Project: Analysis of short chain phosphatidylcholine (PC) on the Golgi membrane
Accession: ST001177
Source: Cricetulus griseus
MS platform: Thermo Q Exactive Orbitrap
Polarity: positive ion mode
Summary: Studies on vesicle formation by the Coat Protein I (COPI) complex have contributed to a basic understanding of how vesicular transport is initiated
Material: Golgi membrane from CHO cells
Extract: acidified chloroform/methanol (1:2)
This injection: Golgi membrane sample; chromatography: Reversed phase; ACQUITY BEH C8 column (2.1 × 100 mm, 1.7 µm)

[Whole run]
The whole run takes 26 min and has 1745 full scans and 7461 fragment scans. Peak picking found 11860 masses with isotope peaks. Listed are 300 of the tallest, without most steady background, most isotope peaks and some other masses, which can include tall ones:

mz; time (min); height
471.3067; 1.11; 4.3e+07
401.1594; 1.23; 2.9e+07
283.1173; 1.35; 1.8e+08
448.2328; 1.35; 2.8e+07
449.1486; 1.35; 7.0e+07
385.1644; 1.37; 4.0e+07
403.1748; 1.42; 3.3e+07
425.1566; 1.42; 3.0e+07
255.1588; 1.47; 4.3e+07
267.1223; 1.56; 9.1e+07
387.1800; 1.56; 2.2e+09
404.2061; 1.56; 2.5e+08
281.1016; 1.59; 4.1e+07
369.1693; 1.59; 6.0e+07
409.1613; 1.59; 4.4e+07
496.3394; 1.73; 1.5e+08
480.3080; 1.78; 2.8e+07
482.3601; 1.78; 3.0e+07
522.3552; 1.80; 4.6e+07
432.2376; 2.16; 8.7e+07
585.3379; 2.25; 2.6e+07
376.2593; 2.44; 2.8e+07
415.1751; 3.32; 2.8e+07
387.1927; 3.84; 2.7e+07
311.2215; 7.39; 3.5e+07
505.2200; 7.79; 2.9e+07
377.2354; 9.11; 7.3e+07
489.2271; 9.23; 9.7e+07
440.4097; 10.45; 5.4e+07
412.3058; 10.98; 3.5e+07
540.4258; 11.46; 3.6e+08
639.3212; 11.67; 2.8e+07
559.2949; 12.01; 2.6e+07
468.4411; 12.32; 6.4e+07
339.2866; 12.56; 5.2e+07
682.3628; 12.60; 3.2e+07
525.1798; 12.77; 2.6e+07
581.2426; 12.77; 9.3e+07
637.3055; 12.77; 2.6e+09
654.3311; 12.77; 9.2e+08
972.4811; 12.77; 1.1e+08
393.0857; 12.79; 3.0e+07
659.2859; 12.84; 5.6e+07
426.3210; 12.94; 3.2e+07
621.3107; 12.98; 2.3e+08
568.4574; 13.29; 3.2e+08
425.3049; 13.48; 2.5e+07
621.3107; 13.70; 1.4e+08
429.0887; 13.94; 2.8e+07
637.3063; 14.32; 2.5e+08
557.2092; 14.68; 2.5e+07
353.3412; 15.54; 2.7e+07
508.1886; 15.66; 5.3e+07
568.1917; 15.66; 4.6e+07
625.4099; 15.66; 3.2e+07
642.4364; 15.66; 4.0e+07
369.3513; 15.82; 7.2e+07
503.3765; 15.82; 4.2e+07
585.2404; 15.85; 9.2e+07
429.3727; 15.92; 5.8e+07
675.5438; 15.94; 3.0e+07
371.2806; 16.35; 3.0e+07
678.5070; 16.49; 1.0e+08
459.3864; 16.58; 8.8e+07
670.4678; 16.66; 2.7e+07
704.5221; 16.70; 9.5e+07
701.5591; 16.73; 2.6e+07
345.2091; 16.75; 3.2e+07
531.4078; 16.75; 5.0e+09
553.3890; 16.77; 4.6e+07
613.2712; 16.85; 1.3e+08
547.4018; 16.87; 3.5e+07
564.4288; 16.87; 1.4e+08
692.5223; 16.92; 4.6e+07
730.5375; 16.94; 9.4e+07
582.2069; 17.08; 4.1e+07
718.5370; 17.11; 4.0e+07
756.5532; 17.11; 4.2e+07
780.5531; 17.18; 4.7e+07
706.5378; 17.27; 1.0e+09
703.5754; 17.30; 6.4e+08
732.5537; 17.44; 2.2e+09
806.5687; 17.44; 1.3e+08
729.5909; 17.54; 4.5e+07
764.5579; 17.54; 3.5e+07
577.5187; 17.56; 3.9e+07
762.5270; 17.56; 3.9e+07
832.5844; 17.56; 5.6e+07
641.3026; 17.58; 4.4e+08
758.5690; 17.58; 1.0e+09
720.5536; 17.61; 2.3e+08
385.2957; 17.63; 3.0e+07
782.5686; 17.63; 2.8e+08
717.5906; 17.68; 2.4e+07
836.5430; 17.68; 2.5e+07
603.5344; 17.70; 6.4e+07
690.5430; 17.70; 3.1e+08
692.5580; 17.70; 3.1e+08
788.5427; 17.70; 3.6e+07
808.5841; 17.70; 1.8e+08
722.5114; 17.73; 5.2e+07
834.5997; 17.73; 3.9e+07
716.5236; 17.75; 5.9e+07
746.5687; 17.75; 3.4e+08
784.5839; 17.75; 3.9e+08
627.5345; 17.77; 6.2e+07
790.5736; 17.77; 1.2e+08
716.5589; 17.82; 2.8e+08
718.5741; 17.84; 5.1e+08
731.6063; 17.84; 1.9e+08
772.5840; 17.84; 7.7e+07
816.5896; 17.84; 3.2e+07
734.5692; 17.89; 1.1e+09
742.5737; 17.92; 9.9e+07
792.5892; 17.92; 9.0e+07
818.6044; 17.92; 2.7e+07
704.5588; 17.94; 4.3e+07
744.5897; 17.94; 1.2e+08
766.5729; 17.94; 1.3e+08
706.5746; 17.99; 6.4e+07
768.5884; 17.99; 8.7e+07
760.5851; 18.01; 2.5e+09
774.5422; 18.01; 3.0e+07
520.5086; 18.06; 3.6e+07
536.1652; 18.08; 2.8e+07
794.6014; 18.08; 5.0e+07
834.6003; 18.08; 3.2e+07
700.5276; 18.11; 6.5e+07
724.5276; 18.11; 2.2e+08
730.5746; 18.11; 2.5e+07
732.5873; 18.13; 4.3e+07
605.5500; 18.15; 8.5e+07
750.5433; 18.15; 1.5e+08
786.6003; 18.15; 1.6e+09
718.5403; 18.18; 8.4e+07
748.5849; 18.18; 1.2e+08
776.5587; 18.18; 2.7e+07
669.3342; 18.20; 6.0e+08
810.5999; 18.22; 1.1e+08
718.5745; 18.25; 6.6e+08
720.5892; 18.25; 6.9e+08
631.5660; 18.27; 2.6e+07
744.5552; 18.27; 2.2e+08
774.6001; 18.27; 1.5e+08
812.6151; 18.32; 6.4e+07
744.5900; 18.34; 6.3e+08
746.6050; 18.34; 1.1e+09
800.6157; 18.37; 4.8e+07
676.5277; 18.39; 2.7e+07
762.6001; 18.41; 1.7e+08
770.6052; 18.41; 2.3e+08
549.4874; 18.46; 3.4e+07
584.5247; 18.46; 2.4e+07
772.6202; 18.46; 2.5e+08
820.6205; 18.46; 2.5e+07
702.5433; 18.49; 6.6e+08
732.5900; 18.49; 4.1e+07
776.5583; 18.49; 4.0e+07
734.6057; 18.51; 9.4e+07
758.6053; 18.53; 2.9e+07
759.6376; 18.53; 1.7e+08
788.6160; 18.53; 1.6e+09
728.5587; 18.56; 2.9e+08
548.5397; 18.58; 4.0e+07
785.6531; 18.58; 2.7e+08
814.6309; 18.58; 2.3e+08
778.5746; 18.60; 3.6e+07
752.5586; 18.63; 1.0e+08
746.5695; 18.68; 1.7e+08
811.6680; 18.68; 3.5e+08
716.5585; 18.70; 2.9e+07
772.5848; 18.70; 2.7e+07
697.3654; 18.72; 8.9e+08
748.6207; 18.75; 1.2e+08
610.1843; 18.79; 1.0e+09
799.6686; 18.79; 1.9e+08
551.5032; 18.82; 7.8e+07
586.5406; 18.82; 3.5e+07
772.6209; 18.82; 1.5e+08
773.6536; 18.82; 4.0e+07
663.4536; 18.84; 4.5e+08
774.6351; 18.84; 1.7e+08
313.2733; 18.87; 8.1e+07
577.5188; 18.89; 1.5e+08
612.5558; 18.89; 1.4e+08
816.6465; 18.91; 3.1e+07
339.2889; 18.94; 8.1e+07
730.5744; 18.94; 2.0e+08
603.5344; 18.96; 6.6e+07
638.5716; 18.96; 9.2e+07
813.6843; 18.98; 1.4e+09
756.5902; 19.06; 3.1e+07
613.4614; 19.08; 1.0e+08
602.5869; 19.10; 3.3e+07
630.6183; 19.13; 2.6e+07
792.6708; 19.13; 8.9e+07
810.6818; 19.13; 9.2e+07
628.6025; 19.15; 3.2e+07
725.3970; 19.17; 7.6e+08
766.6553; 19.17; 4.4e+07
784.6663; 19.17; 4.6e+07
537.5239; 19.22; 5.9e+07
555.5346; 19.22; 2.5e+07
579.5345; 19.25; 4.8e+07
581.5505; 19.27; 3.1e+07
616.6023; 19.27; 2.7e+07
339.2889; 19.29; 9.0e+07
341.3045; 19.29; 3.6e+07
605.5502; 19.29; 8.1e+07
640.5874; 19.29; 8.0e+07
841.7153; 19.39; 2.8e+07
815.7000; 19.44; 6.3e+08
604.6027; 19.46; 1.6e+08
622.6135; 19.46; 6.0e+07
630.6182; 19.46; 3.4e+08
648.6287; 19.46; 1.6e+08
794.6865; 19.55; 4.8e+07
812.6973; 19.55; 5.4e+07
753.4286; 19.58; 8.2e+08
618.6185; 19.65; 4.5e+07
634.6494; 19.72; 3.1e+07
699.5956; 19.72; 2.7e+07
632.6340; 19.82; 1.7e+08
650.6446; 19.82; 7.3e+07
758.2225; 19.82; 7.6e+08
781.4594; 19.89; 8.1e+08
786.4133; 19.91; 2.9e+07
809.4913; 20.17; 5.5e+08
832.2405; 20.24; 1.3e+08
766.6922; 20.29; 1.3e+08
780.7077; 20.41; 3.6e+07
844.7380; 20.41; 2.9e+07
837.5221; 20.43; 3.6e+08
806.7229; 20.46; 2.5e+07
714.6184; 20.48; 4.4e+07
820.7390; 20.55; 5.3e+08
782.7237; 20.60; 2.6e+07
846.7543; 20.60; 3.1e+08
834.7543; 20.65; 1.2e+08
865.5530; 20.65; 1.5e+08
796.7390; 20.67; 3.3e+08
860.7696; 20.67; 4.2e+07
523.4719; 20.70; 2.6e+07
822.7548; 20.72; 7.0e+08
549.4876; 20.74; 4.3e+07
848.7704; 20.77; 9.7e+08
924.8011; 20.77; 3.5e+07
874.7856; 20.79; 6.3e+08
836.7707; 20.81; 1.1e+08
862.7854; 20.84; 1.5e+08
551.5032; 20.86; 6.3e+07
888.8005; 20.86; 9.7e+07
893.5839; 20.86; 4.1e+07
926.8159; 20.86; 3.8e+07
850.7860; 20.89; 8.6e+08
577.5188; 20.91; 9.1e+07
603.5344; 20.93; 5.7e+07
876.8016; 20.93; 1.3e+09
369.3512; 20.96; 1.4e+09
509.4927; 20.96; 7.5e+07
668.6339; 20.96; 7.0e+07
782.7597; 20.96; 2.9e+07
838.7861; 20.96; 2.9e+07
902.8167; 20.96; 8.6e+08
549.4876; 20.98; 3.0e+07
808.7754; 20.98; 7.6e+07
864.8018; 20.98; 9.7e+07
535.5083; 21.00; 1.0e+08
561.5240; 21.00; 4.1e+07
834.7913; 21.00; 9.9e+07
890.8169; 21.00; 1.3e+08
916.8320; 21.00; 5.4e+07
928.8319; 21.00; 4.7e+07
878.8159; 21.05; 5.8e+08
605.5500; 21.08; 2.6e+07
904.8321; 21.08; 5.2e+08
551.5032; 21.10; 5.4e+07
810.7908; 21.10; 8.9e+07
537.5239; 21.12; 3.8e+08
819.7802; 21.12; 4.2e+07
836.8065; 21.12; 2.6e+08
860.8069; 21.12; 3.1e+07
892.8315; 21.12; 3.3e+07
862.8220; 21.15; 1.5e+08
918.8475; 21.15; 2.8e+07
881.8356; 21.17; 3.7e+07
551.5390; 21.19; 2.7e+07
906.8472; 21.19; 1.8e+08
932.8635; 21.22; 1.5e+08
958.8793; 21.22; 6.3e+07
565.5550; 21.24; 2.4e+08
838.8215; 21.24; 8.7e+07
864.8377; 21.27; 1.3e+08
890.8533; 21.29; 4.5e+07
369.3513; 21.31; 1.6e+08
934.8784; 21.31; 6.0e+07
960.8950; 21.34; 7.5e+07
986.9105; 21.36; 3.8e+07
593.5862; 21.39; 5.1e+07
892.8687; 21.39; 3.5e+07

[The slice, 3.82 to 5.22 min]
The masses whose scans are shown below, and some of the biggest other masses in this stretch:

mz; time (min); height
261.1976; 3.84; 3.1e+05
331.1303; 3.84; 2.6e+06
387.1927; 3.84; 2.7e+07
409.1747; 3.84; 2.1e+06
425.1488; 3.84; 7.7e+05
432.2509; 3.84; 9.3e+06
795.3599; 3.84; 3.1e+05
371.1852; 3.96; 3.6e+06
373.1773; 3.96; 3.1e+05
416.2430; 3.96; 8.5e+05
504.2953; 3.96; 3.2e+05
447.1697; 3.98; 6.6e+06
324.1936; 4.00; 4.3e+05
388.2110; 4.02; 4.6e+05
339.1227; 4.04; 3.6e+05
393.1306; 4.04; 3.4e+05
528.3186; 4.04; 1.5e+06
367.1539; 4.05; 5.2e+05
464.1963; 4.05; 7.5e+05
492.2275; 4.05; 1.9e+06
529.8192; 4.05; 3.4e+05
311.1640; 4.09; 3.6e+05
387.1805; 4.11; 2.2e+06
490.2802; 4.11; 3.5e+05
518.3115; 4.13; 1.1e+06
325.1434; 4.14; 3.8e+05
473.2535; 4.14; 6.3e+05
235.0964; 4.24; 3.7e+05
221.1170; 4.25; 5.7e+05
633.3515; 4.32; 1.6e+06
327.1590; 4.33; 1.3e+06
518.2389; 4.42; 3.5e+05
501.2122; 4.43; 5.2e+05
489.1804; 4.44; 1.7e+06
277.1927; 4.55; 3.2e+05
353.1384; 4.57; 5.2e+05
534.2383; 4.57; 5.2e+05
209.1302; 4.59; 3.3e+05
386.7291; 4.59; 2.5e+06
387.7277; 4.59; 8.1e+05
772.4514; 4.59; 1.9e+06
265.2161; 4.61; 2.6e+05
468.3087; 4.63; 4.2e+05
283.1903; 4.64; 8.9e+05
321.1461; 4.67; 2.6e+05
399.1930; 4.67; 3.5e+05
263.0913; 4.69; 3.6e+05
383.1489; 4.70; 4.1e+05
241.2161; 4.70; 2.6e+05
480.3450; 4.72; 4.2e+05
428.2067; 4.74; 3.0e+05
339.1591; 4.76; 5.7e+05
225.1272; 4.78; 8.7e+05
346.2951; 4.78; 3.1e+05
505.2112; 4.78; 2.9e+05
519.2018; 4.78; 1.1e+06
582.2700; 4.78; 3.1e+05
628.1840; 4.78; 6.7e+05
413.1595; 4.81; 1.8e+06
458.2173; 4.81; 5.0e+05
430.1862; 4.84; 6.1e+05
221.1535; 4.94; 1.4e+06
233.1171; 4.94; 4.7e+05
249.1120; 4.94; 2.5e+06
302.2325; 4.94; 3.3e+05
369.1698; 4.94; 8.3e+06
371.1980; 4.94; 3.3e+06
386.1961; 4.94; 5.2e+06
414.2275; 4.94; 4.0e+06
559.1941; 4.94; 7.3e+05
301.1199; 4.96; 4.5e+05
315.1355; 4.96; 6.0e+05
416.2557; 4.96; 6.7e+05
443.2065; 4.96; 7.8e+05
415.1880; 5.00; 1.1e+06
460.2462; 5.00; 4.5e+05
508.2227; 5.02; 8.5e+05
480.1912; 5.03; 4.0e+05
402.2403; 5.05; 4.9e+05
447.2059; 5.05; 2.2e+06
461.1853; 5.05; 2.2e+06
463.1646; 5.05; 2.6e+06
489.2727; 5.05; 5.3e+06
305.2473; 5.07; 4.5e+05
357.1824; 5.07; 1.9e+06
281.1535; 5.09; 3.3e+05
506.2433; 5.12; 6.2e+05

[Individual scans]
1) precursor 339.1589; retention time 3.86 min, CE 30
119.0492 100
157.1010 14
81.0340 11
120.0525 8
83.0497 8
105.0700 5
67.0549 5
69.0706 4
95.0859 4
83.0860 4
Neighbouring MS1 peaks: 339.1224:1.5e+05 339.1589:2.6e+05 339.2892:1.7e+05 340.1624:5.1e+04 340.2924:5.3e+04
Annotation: Likely formula C21H22O4 ([M+H]+, ion C21H23O4+). (p = 0.94). Class: Benzene and substituted derivatives.
Peak formulas, by exact mass:
  67.0549 = C5H7+
  69.0706 = C5H9+
  81.0340 = C5H5O+
  83.0497 = C5H7O+
  95.0859 = C7H11+
  105.0700 = C8H9+
  119.0492 = C8H7O+
  157.1010 = C12H13+

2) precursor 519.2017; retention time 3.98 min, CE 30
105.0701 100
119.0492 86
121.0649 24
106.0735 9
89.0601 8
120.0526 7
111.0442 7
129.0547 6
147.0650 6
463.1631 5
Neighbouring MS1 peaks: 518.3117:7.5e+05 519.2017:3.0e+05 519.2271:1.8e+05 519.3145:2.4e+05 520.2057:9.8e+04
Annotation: By mass alone: 129.0547 C6H9O3+, 121.0649 C8H9O+, 111.0442 C6H7O2+, 105.0701 C8H9+, 89.0601 C4H9O2+. Candidate ion formulas, none certain: C29H28N4NaO4+ 0.20. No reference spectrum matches. The spectrum may be mixed.

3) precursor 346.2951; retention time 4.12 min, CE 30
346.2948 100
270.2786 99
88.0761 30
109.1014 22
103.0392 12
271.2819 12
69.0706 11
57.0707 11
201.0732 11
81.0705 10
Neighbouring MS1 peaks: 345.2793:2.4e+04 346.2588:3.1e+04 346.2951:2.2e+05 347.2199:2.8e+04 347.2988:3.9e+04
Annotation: Best ion formula, uncertain: C19H40NO4+.

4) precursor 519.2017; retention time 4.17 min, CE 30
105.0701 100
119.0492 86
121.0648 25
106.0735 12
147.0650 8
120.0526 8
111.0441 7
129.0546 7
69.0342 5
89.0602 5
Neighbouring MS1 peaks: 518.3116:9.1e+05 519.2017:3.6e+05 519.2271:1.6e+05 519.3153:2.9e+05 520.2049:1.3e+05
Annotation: By mass alone: 129.0546 C6H9O3+, 121.0648 C8H9O+, 111.0441 C6H7O2+, 105.0701 C8H9+. Candidate ion formulas, none certain: C29H28N4NaO4+ 0.23. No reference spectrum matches. The spectrum may be mixed.

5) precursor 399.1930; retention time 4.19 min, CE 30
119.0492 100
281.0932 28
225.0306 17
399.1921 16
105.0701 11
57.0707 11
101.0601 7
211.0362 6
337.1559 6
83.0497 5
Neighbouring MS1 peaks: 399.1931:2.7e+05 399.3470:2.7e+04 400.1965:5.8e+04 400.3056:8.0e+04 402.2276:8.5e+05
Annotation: Best ion formula, uncertain: C22H27N2O5+. (p = 0.69).
Peak formulas, by exact mass:
  57.0707 = C4H9+
  83.0497 = C5H7O+
  101.0601 = C5H9O2+
  105.0701 = C8H9+
  119.0492 = C8H7O+
  211.0362 = C8H7N2O5+
  281.0932 = C16H13N2O3+
  337.1559 = C20H21N2O3+ (loss of C2H6O2)
  399.1921 = C22H27N2O5+ precursor

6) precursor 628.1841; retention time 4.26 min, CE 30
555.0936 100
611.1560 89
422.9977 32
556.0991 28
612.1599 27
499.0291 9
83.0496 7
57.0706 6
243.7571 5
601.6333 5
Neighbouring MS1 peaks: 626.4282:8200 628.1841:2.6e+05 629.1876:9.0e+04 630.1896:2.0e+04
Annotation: Candidate ion formulas, none certain: C29H35NNaO11S+ 0.87; C29H33F3NO9S+ 0.12. If right, neutral C29H35NO11S, [M+Na]+. Assuming C29H35NNaO11S+: fragment formulas: 611.1560 C29H32NaO11S+, 555.0936 C25H24NaO11S+, 83.0496 C5H7O+, 57.0706 C4H9+. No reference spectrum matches.

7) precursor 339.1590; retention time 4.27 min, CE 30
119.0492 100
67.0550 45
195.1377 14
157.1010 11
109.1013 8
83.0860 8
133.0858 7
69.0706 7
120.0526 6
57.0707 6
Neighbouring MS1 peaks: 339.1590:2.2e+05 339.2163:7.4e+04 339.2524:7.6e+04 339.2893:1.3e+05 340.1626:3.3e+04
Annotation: Likely formula C21H22O4 ([M+H]+, ion C21H23O4+). (p = 0.96). Class: Benzene and substituted derivatives.
Peak formulas, by exact mass:
  57.0707 = C4H9+
  67.0550 = C5H7+
  69.0706 = C5H9+
  83.0860 = C6H11+
  109.1013 = C8H13+
  119.0492 = C8H7O+
  157.1010 = C12H13+

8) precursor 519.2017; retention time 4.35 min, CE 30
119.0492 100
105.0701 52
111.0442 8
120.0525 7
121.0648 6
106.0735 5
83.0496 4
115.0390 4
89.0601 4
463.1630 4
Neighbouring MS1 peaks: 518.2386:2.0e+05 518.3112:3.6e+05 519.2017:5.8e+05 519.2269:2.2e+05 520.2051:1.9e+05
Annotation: By mass alone: 121.0648 C8H9O+, 111.0442 C6H7O2+, 105.0701 C8H9+. Candidate ion formulas, none certain: C29H28N4NaO4+ 0.20. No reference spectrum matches.

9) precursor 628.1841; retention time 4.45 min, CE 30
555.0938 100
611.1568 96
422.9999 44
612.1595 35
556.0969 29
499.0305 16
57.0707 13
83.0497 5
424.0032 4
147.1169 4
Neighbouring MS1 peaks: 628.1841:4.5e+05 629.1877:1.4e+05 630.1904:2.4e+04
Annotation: Candidate ion formulas, none certain: C29H33F3NO9S+ 0.14. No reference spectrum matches.

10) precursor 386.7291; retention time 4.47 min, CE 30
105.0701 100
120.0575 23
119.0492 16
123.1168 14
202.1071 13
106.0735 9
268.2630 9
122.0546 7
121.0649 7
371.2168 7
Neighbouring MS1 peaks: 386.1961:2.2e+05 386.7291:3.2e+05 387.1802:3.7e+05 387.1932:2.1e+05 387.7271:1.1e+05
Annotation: By mass alone: 121.0649 C8H9O+, 105.0701 C8H9+. Formula: undetermined. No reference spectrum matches. The spectrum may be mixed.

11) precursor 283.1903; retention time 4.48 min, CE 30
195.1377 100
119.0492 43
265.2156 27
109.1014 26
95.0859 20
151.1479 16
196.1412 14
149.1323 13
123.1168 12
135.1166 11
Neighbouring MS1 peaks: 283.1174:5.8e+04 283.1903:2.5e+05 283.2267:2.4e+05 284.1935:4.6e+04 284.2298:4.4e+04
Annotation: Likely formula C16H26O4 ([M+H]+, ion C16H27O4+). (p = 0.91).
Peak formulas, by exact mass:
  95.0859 = C7H11+
  109.1014 = C8H13+
  119.0492 = C8H7O+
  135.1166 = C10H15+
  149.1323 = C11H17+
  151.1479 = C11H19+
  195.1377 = C12H19O2+ (loss of C4H8O2)

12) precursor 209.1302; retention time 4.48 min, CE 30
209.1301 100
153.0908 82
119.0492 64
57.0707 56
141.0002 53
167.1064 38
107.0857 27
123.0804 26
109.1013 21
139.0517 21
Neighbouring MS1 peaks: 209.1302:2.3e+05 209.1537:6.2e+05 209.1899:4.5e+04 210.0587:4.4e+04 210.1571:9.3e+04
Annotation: By mass alone: 123.0804 C8H11O+, 109.1013 C8H13+, 107.0857 C8H11+. Formula: undetermined. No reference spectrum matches. The spectrum may be mixed.

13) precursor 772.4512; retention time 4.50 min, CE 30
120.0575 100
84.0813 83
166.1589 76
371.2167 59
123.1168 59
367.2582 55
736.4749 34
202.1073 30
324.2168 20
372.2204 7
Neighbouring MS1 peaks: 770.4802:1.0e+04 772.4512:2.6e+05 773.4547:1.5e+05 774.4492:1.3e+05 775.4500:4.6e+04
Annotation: Precursor loses HCl to 736.4749. By mass alone: 166.1589 C11H20N+, 84.0813 C5H10N+. Formula: undetermined. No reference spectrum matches.

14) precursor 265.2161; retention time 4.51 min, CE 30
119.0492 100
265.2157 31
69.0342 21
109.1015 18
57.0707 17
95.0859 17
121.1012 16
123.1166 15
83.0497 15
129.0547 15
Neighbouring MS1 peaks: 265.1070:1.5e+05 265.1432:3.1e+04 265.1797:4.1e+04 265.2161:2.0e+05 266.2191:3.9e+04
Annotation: The ion is C17H29O2+. (p = 1.00).
Peak formulas, by exact mass:
  57.0707 = C4H9+
  69.0342 = C4H5O+
  83.0497 = C5H7O+
  95.0859 = C7H11+
  109.1015 = C8H13+
  119.0492 = C8H7O+
  121.1012 = C9H13+
  265.2157 = C17H29O2+ precursor

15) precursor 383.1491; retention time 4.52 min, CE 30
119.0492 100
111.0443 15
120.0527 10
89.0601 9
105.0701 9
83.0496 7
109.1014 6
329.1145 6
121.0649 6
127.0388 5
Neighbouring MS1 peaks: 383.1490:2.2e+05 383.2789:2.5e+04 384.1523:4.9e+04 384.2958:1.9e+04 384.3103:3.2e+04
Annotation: Likely formula C22H22O6 ([M+H]+, ion C22H23O6+). (p = 0.86).
Peak formulas, by exact mass:
  83.0496 = C5H7O+
  105.0701 = C8H9+
  109.1014 = C8H13+
  111.0443 = C6H7O2+
  119.0492 = C8H7O+
  121.0649 = C8H9O+
  127.0388 = C6H7O3+
Possible structures (probability):
  Cc1ccc(C(=O)OC2COC3C(OC(=O)c4ccc(C)cc4)COC23)cc1 as [M+H]+ 23%
  Cc1ccc(C(=O)OC2OC3COC(c4ccc(C)cc4)OC3C(O)C2O)cc1 as [M+H-H2O]+ 4%
  Cc1ccccc1C(=O)OC1COC2C(OC(=O)c3ccccc3C)COC12 as [M+H]+ 4%
  Cc1ccc(C(=O)OC2COC3C2OC2OC(c4ccc(C)cc4)OC23)cc1 as [M+H]+ (in silico) 3%
  not listed 66%

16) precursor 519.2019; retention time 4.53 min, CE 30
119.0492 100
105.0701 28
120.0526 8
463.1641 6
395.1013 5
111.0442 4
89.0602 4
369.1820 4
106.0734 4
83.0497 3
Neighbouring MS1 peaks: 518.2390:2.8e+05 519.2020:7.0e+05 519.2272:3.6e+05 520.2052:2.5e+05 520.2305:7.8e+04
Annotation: By mass alone: 105.0701 C8H9+. Candidate ion formulas, none certain: C29H28N4NaO4+ 0.18. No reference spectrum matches.

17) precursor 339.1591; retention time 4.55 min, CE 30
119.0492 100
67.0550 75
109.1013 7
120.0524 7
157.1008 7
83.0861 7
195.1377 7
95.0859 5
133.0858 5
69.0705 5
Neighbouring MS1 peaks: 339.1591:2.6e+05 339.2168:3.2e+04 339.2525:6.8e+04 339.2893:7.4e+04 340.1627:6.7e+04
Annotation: Likely formula C21H22O4 ([M+H]+, ion C21H23O4+). (p = 0.96). Class: Benzene and substituted derivatives.
Peak formulas, by exact mass:
  67.0550 = C5H7+
  69.0705 = C5H9+
  83.0861 = C6H11+
  95.0859 = C7H11+
  109.1013 = C8H13+
  119.0492 = C8H7O+
  157.1008 = C12H13+

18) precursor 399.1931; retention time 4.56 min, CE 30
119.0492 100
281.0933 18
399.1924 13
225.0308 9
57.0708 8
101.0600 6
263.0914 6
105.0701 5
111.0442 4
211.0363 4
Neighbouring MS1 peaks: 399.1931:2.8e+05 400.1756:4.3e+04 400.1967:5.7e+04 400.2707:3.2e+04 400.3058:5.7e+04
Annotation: Best ion formula, uncertain: C22H27N2O5+. (p = 0.69).
Peak formulas, by exact mass:
  57.0708 = C4H9+
  101.0600 = C5H9O2+
  105.0701 = C8H9+
  111.0442 = C6H7O2+
  119.0492 = C8H7O+
  263.0914 = C14H15O5+
  281.0933 = C16H13N2O3+
  399.1924 = C22H27N2O5+ precursor

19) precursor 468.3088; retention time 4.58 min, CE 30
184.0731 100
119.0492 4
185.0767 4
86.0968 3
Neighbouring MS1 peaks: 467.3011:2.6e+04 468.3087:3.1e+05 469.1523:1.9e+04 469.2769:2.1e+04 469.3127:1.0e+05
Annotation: The ion is C22H47NO7P+. (p = 1.00). Class: Glycerophospholipids.
Peak formulas, by exact mass:
  119.0492 = C8H7O+
  184.0731 = C5H15NO4P+

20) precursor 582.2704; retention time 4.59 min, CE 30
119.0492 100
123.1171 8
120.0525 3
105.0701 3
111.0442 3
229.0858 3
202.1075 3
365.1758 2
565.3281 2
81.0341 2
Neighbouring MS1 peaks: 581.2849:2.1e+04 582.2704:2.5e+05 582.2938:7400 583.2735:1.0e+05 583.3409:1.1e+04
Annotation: Candidate ion formulas, none certain: C27H45NNaO9S+ 0.54; C32H40NO9+ 0.46. If right, neutral C27H45NO9S, [M+Na]+. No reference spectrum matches.

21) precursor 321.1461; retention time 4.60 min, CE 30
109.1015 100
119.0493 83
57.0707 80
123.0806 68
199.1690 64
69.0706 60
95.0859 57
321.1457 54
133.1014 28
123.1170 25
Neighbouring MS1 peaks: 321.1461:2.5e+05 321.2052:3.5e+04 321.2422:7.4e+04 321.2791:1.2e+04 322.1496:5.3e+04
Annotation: Appears at about the same time as scan 11, and together they fit one molecule, C16H26O4, as [M+H]+ there and [M+K]+ here. The ion is then C16H26KO4+.
Peak formulas, by exact mass:
  57.0707 = C4H9+
  69.0706 = C5H9+
  95.0859 = C7H11+
  109.1015 = C8H13+
  119.0493 = C8H7O+
  123.0806 = C8H11O+
  133.1014 = C10H13+
  199.1690 = C12H23O2+
  321.1457 = C16H26KO4+ precursor

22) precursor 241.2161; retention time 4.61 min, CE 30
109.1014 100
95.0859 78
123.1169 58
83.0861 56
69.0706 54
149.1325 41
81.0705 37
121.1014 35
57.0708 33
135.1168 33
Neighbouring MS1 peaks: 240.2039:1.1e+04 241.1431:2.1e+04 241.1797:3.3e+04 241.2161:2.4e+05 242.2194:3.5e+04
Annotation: The ion is C15H29O2+. (p = 0.99).
Peak formulas, by exact mass:
  57.0708 = C4H9+
  69.0706 = C5H9+
  81.0705 = C6H9+
  83.0861 = C6H11+
  95.0859 = C7H11+
  109.1014 = C8H13+
  121.1014 = C9H13+

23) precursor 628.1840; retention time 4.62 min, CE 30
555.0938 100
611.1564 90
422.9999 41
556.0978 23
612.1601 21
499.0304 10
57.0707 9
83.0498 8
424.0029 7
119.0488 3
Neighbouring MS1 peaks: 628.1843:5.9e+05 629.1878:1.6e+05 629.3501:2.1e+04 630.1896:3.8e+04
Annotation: By mass alone: 83.0498 C5H7O+. Candidate ion formulas, none certain: C29H33F3NO9S+ 0.15. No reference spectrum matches.

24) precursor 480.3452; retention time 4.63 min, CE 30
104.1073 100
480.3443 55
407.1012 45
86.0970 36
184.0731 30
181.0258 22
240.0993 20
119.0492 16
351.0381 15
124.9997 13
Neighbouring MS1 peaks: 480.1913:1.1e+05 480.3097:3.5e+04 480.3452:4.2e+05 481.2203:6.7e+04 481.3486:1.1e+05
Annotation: Tentatively the lipid LPC O-16:1 (C24H50NO6P, [M+H]+). A better scan would help confirm this. (p = 0.67).
Peak formulas, by exact mass:
  86.0970 = C5H12N+
  104.1073 = C5H14NO+
  119.0492 = C8H7O+
  124.9997 = C2H6O4P+
  181.0258 = C5H10O5P+
  184.0731 = C5H15NO4P+
  240.0993 = C8H19NO5P+
  480.3443 = C24H51NO6P+ precursor

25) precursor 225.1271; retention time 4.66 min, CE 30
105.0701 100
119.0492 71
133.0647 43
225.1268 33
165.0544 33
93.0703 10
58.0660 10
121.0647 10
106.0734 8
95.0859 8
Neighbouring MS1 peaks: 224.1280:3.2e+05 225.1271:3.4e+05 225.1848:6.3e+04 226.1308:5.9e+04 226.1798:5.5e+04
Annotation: The ion is C16H17O+. (p = 1.00). Class: Stilbenes.
Peak formulas, by exact mass:
  93.0703 = C7H9+
  95.0859 = C7H11+
  105.0701 = C8H9+
  119.0492 = C8H7O+
  121.0647 = C8H9O+
  133.0647 = C9H9O+ (loss of C7H8)
  225.1268 = C16H17O+ precursor

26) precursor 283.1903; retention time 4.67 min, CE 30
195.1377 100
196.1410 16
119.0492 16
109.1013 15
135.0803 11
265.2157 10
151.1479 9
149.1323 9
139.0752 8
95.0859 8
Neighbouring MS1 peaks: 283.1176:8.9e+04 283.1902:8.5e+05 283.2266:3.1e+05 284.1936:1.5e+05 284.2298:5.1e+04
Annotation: Likely formula C16H26O4 ([M+H]+, ion C16H27O4+). (p = 0.93).
Peak formulas, by exact mass:
  95.0859 = C7H11+
  109.1013 = C8H13+
  119.0492 = C8H7O+
  135.0803 = C9H11O+
  139.0752 = C8H11O2+
  149.1323 = C11H17+
  151.1479 = C11H19+
  195.1377 = C12H19O2+ (loss of C4H8O2)

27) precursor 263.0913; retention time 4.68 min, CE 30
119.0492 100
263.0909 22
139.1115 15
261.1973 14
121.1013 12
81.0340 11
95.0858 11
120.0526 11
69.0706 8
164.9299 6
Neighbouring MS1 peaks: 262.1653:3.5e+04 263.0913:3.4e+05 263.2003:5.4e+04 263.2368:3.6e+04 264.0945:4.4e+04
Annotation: The ion is C14H15O5+. (p = 0.94).
Peak formulas, by exact mass:
  69.0706 = C5H9+
  81.0340 = C5H5O+
  95.0858 = C7H11+
  119.0492 = C8H7O+
  263.0909 = C14H15O5+ precursor

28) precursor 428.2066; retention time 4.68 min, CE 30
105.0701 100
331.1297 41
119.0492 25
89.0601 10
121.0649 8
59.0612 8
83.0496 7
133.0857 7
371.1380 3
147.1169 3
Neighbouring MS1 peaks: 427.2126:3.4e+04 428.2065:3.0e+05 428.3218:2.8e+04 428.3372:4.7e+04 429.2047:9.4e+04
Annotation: By mass alone: 121.0649 C8H9O+, 105.0701 C8H9+, 89.0601 C4H9O2+, 83.0496 C5H7O+. Formula: undetermined. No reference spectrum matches.

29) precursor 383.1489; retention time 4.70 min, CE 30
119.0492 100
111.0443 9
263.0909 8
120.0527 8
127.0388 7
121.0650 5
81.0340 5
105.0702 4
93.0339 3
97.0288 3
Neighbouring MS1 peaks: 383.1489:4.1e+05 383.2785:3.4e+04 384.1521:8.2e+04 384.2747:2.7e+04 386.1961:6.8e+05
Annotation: Likely formula C22H22O6 ([M+H]+, ion C22H23O6+). (p = 0.88).
Peak formulas, by exact mass:
  81.0340 = C5H5O+
  111.0443 = C6H7O2+
  119.0492 = C8H7O+
  121.0650 = C8H9O+
  127.0388 = C6H7O3+
  263.0909 = C14H15O5+
Possible structures (probability):
  Cc1ccc(C(=O)OC2COC3C(OC(=O)c4ccc(C)cc4)COC23)cc1 as [M+H]+ 24%
  Cc1ccc(C(=O)OC2OC3COC(c4ccc(C)cc4)OC3C(O)C2O)cc1 as [M+H-H2O]+ 4%
  Cc1ccccc1C(=O)OC1COC2C(OC(=O)c3ccccc3C)COC12 as [M+H]+ 4%
  Cc1ccc(C(=O)OC2COC3C2OC2OC(c4ccc(C)cc4)OC23)cc1 as [M+H]+ (in silico) 3%
  not listed 65%

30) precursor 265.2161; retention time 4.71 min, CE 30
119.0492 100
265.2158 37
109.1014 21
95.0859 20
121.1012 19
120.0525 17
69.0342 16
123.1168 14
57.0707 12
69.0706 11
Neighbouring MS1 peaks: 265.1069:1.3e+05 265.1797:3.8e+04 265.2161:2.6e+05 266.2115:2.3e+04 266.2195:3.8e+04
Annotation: The ion is C17H29O2+. (p = 1.00).
Peak formulas, by exact mass:
  57.0707 = C4H9+
  69.0342 = C4H5O+
  69.0706 = C5H9+
  95.0859 = C7H11+
  109.1014 = C8H13+
  119.0492 = C8H7O+
  121.1012 = C9H13+
  265.2158 = C17H29O2+ precursor

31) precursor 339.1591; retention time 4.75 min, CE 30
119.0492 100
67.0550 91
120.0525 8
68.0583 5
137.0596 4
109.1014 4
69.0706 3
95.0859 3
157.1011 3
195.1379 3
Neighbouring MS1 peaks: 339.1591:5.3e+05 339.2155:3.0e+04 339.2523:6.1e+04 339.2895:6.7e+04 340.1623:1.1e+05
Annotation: Likely formula C21H22O4 ([M+H]+, ion C21H23O4+). (p = 0.96). Class: Benzene and substituted derivatives.
Peak formulas, by exact mass:
  67.0550 = C5H7+
  119.0492 = C8H7O+

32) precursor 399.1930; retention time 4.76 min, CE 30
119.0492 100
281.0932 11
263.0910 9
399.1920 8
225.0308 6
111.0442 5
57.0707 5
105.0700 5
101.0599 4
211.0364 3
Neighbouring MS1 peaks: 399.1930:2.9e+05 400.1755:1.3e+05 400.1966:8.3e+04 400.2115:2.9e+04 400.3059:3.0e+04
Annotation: Best ion formula, uncertain: C22H27N2O5+. (p = 0.69).
Peak formulas, by exact mass:
  57.0707 = C4H9+
  105.0700 = C8H9+
  111.0442 = C6H7O2+
  119.0492 = C8H7O+
  263.0910 = C14H15O5+
  281.0932 = C16H13N2O3+
  399.1920 = C22H27N2O5+ precursor

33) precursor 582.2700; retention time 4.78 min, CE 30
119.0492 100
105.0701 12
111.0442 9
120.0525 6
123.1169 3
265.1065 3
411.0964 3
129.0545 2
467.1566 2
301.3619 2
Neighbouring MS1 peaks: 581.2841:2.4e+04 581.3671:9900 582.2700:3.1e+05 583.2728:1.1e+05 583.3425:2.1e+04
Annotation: Candidate ion formulas, none certain: C32H40NO9+ 0.54. Assuming C32H40NO9+: peaks explained: 119.0492 C8H7O+, 111.0442 C6H7O2+, 105.0701 C8H9+. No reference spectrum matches.

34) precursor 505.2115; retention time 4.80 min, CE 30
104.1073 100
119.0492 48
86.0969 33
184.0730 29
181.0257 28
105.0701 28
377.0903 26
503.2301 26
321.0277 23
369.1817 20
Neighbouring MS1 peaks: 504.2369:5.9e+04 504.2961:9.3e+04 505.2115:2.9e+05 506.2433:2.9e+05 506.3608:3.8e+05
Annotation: By mass alone: 105.0701 C8H9+, 104.1073 C5H14NO+, 86.0969 C5H12N+. Formula: undetermined. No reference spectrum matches.

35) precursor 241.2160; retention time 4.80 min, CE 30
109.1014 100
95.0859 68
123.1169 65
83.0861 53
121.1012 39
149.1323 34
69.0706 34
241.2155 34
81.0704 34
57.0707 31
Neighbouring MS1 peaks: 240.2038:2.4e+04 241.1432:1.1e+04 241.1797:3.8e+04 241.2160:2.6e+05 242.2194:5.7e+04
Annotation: Likely formula C15H28O2 ([M+H]+, ion C15H29O2+). (p = 0.85).
Peak formulas, by exact mass:
  57.0707 = C4H9+
  69.0706 = C5H9+
  81.0704 = C6H9+
  83.0861 = C6H11+
  95.0859 = C7H11+
  109.1014 = C8H13+
  121.1012 = C9H13+
  241.2155 = C15H29O2+ precursor

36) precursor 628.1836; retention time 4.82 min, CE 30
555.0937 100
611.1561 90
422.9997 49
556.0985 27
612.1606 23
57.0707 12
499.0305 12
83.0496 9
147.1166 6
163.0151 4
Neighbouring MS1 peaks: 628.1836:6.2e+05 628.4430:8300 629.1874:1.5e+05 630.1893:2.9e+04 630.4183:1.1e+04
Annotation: By mass alone: 147.1166 C11H15+, 83.0496 C5H7O+. Candidate ion formulas, none certain: C28H37BrF2N3O6+ 0.50; C31H36BrFN3O5+ 0.10. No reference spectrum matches.

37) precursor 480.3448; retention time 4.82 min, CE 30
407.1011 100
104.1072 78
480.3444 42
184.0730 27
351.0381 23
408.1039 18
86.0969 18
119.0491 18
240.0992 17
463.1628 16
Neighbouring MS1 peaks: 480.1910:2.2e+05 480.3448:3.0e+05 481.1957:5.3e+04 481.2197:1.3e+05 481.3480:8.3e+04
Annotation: The ion is C24H51NO6P+. (p = 0.97). Class: Glycerophospholipids.
Peak formulas, by exact mass:
  86.0969 = C5H12N+
  104.1072 = C5H14NO+
  119.0491 = C8H7O+
  184.0730 = C5H15NO4P+
  240.0992 = C8H19NO5P+
  480.3444 = C24H51NO6P+ precursor

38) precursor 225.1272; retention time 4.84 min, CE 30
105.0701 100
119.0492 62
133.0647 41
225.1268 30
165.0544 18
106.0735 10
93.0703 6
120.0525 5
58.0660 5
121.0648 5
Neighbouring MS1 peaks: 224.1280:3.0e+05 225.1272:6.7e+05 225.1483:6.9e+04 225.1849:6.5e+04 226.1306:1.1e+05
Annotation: The ion is C16H17O+. (p = 1.00). Class: Stilbenes.
Peak formulas, by exact mass:
  93.0703 = C7H9+
  105.0701 = C8H9+
  119.0492 = C8H7O+
  121.0648 = C8H9O+
  133.0647 = C9H9O+ (loss of C7H8)
  225.1268 = C16H17O+ precursor

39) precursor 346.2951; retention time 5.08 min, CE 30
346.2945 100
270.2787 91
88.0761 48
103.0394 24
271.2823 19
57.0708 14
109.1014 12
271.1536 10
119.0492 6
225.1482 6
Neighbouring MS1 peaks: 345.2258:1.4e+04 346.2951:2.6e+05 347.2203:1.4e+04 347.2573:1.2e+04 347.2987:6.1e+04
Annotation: Best ion formula, uncertain: C19H40NO4+. (p = 0.66).
Peak formulas, by exact mass:
  57.0708 = C4H9+
  88.0761 = C4H10NO+
  103.0394 = C4H7O3+
  109.1014 = C8H13+
  119.0492 = C8H7O+
  270.2787 = C17H36NO+ (loss of C2H4O3)
  346.2945 = C19H40NO4+ precursor

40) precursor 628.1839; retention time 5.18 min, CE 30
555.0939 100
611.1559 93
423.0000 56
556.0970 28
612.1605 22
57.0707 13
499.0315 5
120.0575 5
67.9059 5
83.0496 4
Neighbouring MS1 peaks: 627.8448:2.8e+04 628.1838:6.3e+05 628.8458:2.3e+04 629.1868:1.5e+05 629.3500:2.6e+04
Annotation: Candidate ion formulas, none certain: C22H34N3O18+ 0.36. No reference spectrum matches.

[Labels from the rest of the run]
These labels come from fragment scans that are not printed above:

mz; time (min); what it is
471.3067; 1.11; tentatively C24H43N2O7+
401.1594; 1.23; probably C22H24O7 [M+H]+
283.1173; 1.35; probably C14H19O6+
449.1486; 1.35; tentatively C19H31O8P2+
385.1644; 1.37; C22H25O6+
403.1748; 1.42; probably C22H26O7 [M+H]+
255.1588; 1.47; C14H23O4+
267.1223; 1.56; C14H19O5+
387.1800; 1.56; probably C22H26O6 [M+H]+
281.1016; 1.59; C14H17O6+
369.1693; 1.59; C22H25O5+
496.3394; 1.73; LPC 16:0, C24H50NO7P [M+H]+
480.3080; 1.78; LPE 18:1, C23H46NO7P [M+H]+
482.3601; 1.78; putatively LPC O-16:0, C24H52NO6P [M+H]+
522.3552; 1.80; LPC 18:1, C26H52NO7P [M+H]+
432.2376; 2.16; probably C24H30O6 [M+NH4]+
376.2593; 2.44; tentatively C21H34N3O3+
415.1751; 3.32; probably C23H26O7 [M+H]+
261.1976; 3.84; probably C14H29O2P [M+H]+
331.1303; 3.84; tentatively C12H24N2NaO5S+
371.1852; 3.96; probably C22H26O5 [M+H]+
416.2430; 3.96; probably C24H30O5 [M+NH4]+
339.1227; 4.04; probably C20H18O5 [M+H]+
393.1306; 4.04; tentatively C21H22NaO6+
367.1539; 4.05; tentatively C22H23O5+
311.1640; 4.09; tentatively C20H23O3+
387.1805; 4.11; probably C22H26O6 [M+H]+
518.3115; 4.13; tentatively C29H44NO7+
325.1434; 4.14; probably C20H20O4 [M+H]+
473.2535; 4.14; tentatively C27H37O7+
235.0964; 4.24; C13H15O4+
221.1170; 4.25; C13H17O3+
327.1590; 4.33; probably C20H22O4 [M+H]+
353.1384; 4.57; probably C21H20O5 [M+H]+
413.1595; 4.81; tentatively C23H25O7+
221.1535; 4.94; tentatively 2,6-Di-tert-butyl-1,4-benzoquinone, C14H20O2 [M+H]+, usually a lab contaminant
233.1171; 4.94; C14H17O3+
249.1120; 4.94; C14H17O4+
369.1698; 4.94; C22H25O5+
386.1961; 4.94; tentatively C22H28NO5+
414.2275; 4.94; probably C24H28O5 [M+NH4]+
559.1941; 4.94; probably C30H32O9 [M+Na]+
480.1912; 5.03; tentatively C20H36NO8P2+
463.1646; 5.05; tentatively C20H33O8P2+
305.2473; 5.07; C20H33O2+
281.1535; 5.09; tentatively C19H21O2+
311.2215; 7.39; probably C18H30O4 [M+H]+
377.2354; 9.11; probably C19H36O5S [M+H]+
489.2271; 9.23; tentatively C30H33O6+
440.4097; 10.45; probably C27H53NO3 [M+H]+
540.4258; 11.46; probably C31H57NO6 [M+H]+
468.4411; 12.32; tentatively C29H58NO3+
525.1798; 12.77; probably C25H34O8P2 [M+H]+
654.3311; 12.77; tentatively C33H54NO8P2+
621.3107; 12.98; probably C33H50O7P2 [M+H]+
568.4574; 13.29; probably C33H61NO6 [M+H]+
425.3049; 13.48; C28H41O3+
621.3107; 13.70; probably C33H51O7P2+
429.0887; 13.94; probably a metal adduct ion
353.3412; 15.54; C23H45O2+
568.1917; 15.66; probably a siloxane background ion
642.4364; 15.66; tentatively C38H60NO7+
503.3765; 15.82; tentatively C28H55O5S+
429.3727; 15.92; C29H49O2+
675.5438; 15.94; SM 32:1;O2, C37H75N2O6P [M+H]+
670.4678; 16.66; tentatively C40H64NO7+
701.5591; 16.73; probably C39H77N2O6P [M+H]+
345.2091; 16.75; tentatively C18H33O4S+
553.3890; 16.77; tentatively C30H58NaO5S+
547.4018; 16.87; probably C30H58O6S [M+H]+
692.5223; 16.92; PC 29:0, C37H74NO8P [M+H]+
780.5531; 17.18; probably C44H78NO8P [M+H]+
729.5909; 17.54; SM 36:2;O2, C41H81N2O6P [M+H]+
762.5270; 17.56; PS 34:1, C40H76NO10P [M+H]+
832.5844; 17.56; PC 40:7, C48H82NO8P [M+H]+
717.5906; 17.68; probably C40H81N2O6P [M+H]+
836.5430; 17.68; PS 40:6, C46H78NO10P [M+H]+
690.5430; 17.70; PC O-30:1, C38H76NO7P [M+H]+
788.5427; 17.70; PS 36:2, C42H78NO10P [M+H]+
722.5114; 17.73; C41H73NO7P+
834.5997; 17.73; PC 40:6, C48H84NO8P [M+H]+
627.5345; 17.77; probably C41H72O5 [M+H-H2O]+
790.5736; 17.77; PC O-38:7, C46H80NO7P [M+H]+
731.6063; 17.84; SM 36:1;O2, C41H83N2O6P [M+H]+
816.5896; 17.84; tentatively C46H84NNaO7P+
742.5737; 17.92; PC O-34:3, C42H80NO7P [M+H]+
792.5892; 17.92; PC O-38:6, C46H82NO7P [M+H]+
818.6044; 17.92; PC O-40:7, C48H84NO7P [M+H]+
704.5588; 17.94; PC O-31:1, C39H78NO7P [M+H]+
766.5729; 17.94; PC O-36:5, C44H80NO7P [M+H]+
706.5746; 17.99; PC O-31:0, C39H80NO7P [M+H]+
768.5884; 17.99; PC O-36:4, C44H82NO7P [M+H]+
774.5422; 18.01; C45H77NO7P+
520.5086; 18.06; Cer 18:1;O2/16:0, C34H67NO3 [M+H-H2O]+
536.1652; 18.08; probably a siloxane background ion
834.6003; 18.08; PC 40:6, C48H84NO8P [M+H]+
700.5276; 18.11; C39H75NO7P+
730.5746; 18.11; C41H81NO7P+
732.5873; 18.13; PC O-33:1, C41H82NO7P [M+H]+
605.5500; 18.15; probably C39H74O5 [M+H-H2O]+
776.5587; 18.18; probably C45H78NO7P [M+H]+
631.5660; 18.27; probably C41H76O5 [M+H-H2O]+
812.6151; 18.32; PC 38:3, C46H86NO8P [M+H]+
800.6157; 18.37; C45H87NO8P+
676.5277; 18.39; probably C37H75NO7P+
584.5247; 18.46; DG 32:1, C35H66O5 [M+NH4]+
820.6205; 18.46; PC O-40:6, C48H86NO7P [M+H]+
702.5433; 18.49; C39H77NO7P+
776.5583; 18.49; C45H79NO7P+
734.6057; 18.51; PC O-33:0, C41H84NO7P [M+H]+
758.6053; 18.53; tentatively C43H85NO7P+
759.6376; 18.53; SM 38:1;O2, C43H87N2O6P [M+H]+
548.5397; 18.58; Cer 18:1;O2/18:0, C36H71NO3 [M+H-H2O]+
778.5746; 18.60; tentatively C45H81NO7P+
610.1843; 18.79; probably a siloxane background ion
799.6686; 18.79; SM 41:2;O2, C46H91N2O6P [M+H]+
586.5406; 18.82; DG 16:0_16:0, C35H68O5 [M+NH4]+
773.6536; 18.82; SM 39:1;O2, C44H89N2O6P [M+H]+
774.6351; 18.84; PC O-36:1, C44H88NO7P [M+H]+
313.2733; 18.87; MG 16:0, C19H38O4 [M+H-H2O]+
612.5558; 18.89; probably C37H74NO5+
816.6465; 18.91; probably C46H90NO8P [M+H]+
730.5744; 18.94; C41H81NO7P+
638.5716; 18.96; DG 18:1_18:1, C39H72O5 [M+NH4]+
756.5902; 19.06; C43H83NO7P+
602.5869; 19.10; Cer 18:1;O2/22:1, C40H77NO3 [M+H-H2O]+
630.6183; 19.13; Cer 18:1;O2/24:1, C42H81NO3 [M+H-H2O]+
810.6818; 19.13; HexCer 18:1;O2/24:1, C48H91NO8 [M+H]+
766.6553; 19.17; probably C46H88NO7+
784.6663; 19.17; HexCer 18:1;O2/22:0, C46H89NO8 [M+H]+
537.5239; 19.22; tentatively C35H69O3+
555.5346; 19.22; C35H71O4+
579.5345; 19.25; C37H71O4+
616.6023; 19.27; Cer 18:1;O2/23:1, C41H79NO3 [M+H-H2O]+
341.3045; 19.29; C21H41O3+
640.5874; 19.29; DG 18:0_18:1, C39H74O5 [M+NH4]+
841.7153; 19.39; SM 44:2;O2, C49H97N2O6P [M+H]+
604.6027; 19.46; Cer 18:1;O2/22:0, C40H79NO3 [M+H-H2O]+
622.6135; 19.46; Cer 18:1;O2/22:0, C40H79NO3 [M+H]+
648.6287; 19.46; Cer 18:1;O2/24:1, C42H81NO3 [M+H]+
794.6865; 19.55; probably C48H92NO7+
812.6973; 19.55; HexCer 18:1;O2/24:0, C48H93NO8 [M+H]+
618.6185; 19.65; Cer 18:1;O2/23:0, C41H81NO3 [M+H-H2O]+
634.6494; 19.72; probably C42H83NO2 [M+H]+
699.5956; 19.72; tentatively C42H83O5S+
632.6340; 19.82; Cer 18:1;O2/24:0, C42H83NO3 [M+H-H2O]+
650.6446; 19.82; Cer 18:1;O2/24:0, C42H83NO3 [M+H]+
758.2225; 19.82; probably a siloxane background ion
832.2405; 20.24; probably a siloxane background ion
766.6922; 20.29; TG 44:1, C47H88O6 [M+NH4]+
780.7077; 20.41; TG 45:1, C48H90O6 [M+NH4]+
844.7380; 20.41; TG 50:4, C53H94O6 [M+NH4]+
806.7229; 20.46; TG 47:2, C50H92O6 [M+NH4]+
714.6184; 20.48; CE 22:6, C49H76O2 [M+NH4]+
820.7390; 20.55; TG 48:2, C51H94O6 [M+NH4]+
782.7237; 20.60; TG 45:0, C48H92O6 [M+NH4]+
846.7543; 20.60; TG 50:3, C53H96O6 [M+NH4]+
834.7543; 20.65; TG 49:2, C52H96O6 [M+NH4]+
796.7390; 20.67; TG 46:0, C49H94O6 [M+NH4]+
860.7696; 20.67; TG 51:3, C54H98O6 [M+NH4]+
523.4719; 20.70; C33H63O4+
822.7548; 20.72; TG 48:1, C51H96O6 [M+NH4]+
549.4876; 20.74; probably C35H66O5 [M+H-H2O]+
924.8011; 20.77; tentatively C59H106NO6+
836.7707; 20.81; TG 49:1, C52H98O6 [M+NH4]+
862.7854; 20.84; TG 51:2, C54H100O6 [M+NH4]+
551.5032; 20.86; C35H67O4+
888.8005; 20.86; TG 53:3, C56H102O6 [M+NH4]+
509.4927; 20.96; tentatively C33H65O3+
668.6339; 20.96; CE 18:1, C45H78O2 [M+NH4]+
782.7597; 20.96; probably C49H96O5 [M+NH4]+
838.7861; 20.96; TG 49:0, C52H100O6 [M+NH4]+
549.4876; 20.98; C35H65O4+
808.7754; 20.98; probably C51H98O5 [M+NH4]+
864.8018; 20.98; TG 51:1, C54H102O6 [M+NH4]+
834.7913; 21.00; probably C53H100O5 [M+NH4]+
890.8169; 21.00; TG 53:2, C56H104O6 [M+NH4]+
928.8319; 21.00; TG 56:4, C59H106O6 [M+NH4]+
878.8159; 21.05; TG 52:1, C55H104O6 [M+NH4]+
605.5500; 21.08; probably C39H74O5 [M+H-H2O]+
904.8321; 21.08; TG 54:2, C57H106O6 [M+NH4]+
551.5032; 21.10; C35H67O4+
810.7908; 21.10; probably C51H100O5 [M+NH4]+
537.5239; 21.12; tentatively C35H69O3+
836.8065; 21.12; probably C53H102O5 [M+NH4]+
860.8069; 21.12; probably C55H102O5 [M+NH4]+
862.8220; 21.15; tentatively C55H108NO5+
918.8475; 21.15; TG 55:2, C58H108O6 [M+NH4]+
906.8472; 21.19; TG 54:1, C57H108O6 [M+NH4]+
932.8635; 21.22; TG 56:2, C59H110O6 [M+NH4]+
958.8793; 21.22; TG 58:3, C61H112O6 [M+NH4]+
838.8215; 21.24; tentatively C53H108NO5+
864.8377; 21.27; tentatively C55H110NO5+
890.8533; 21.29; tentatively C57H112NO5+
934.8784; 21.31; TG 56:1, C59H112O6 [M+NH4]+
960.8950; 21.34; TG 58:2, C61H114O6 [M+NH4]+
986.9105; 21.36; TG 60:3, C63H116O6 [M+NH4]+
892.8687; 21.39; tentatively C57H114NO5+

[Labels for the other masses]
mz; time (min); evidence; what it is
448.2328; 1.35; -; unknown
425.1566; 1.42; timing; probably [M+Na]+ of the molecule that gives 403.1748 (C22H26O7)
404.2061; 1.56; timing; probably [M+NH4]+ of the molecule that gives 387.1800 (C22H26O6)
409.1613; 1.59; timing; probably [M+Na]+ of the molecule that gives 387.1800 (C22H26O6)
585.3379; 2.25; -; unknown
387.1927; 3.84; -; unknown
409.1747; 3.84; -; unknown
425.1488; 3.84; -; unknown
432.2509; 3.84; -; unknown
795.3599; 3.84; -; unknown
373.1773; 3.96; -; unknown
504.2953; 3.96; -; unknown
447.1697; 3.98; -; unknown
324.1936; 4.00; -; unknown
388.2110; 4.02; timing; probably [M+NH4]+ of the molecule that gives 371.1852 (C22H26O5)
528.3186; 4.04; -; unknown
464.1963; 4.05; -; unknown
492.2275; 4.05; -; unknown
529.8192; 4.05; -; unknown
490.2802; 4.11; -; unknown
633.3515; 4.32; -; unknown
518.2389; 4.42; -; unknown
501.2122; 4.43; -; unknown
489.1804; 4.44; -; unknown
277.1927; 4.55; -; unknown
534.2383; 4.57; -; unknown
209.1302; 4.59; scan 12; unknown
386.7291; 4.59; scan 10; unknown
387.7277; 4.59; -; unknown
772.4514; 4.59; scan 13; unknown
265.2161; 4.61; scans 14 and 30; C17H29O2+
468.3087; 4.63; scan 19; C22H47NO7P+
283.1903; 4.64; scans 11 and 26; probably C16H26O4 [M+H]+
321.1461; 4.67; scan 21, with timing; probably [M+K]+ of the molecule that gives 283.1903 (C16H26O4)
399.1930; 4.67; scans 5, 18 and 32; tentatively C22H27N2O5+
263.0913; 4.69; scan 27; C14H15O5+
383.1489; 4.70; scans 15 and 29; probably C22H22O6 [M+H]+
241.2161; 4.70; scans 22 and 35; probably C15H28O2 [M+H]+
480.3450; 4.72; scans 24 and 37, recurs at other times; tentatively LPC O-16:1, C24H50NO6P [M+H]+ (perhaps background, or a peak's tail)
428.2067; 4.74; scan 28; unknown
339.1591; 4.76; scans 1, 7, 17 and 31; probably C21H22O4 [M+H]+
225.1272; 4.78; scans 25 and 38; C16H17O+
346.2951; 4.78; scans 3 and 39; tentatively C19H40NO4+
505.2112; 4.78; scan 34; unknown
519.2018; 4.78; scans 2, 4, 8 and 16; unknown
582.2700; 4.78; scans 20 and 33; unknown
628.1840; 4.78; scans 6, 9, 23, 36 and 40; unknown
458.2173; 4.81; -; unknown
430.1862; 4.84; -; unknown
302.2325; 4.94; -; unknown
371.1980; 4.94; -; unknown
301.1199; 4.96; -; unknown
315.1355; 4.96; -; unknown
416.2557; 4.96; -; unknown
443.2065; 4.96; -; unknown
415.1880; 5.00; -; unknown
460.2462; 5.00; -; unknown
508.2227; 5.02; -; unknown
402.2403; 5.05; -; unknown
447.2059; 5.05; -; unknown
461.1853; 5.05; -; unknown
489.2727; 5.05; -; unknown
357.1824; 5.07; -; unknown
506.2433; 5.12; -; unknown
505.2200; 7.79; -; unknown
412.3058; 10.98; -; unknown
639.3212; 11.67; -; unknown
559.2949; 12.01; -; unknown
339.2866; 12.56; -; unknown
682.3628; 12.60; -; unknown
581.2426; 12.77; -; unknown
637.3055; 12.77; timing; probably [M+H]+ of the molecule that gives 654.3311 (tentatively C33H50O8P2)
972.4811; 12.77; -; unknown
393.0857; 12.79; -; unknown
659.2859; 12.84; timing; probably [M+Na]+ of the molecule that gives 654.3311 (tentatively C33H50O8P2)
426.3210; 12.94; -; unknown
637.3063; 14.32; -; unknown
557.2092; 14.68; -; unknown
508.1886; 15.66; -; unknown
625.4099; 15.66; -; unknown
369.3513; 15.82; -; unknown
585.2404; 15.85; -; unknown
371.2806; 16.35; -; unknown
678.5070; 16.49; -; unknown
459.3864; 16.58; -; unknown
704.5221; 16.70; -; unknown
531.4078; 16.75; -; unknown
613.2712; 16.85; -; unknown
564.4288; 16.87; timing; probably [M+NH4]+ of the molecule that gives 547.4018 (C30H58O6S)
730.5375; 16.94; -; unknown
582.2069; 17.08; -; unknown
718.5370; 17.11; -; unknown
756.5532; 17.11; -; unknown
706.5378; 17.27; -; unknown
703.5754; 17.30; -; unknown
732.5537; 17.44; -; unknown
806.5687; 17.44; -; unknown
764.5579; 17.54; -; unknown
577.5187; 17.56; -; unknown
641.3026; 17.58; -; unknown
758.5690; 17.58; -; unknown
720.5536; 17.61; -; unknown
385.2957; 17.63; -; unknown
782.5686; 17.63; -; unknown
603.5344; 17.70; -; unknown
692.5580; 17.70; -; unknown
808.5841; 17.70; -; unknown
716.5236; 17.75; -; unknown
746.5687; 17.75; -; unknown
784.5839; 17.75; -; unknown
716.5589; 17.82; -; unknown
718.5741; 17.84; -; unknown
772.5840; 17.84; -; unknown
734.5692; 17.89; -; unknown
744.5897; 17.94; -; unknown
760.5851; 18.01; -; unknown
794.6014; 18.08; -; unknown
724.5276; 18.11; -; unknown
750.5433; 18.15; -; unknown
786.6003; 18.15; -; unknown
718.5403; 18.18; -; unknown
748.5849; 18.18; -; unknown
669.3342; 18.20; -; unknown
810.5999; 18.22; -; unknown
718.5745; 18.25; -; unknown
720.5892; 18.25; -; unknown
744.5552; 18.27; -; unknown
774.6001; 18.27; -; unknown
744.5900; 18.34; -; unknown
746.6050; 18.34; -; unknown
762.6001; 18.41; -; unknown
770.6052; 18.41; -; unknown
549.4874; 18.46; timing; probably [M+H-H2O]+ of the molecule that gives 584.5247 (DG 32:1)
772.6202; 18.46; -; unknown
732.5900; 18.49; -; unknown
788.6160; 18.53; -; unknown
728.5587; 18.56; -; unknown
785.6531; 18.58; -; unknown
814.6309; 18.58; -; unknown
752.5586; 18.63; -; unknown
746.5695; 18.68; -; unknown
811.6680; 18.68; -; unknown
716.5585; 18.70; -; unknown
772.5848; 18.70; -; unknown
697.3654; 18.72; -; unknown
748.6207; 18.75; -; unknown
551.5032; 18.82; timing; probably [M+H-H2O]+ of the molecule that gives 586.5406 (DG 16:0_16:0)
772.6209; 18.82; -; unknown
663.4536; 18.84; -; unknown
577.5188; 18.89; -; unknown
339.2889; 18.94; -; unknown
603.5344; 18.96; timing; probably [M+H-H2O]+ of the molecule that gives 638.5716 (DG 18:1_18:1)
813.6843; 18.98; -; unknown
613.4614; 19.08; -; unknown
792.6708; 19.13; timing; probably [M+H-H2O]+ of the molecule that gives 810.6818 (HexCer 18:1;O2/24:1)
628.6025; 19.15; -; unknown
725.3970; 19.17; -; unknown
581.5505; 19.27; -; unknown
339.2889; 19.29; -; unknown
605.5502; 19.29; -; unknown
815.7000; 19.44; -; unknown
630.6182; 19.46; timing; probably [M+H-H2O]+ of the molecule that gives 648.6287 (Cer 18:1;O2/24:1)
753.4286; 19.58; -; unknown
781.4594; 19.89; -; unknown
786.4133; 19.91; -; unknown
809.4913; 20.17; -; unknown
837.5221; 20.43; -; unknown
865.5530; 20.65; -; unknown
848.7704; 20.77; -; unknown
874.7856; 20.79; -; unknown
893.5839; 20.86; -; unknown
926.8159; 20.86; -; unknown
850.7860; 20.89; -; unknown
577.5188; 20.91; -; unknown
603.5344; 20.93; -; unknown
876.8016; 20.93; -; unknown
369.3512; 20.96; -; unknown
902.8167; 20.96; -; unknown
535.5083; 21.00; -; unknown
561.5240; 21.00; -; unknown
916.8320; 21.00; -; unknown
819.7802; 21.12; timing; probably [M+H]+ of the molecule that gives 836.8065 (C53H102O5)
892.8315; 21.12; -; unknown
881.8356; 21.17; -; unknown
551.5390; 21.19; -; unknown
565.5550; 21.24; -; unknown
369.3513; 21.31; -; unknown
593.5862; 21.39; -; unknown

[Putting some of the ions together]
- At 1.42 min, 2 masses probably come from one molecule, C22H26O7: 403.1748 [M+H]+ and 425.1566 [M+Na]+.
- At 1.56 min, 3 masses probably come from one molecule, C22H26O6: 387.1800 [M+H]+, 409.1613 [M+Na]+ and 404.2061 [M+NH4]+.
- At 3.96 min, 2 masses probably come from one molecule, C22H26O5: 371.1852 [M+H]+ and 388.2110 [M+NH4]+.
- At 4.64 min, 2 masses probably come from one molecule, C16H26O4: 283.1903 [M+H]+ and 321.1461 [M+K]+.
- At 12.77 min, 3 masses probably come from one molecule, C33H50O8P2: 654.3311 [M+NH4]+, 637.3055 [M+H]+ and 659.2859 [M+Na]+.
- At 16.87 min, 2 masses probably come from one molecule, C30H58O6S: 547.4018 [M+H]+ and 564.4288 [M+NH4]+.
- At 18.46 min, 2 masses probably come from one molecule, DG 32:1 (C35H66O5): 584.5247 [M+NH4]+ and 549.4874 [M+H-H2O]+.
- At 18.82 min, 2 masses probably come from one molecule, DG 16:0_16:0 (C35H68O5): 586.5406 [M+NH4]+ and 551.5032 [M+H-H2O]+.
- At 18.96 min, 2 masses probably come from one molecule, DG 18:1_18:1 (C39H72O5): 638.5716 [M+NH4]+ and 603.5344 [M+H-H2O]+.
- At 19.13 min, 2 masses probably come from one molecule, HexCer 18:1;O2/24:1 (C48H91NO8): 810.6818 [M+H]+ and 792.6708 [M+H-H2O]+.
- At 19.46 min, 2 masses probably come from one molecule, Cer 18:1;O2/24:1 (C42H81NO3): 648.6287 [M+H]+ and 630.6182 [M+H-H2O]+.
- At 21.12 min, 2 masses probably come from one molecule, C53H102O5: 836.8065 [M+NH4]+ and 819.7802 [M+H]+.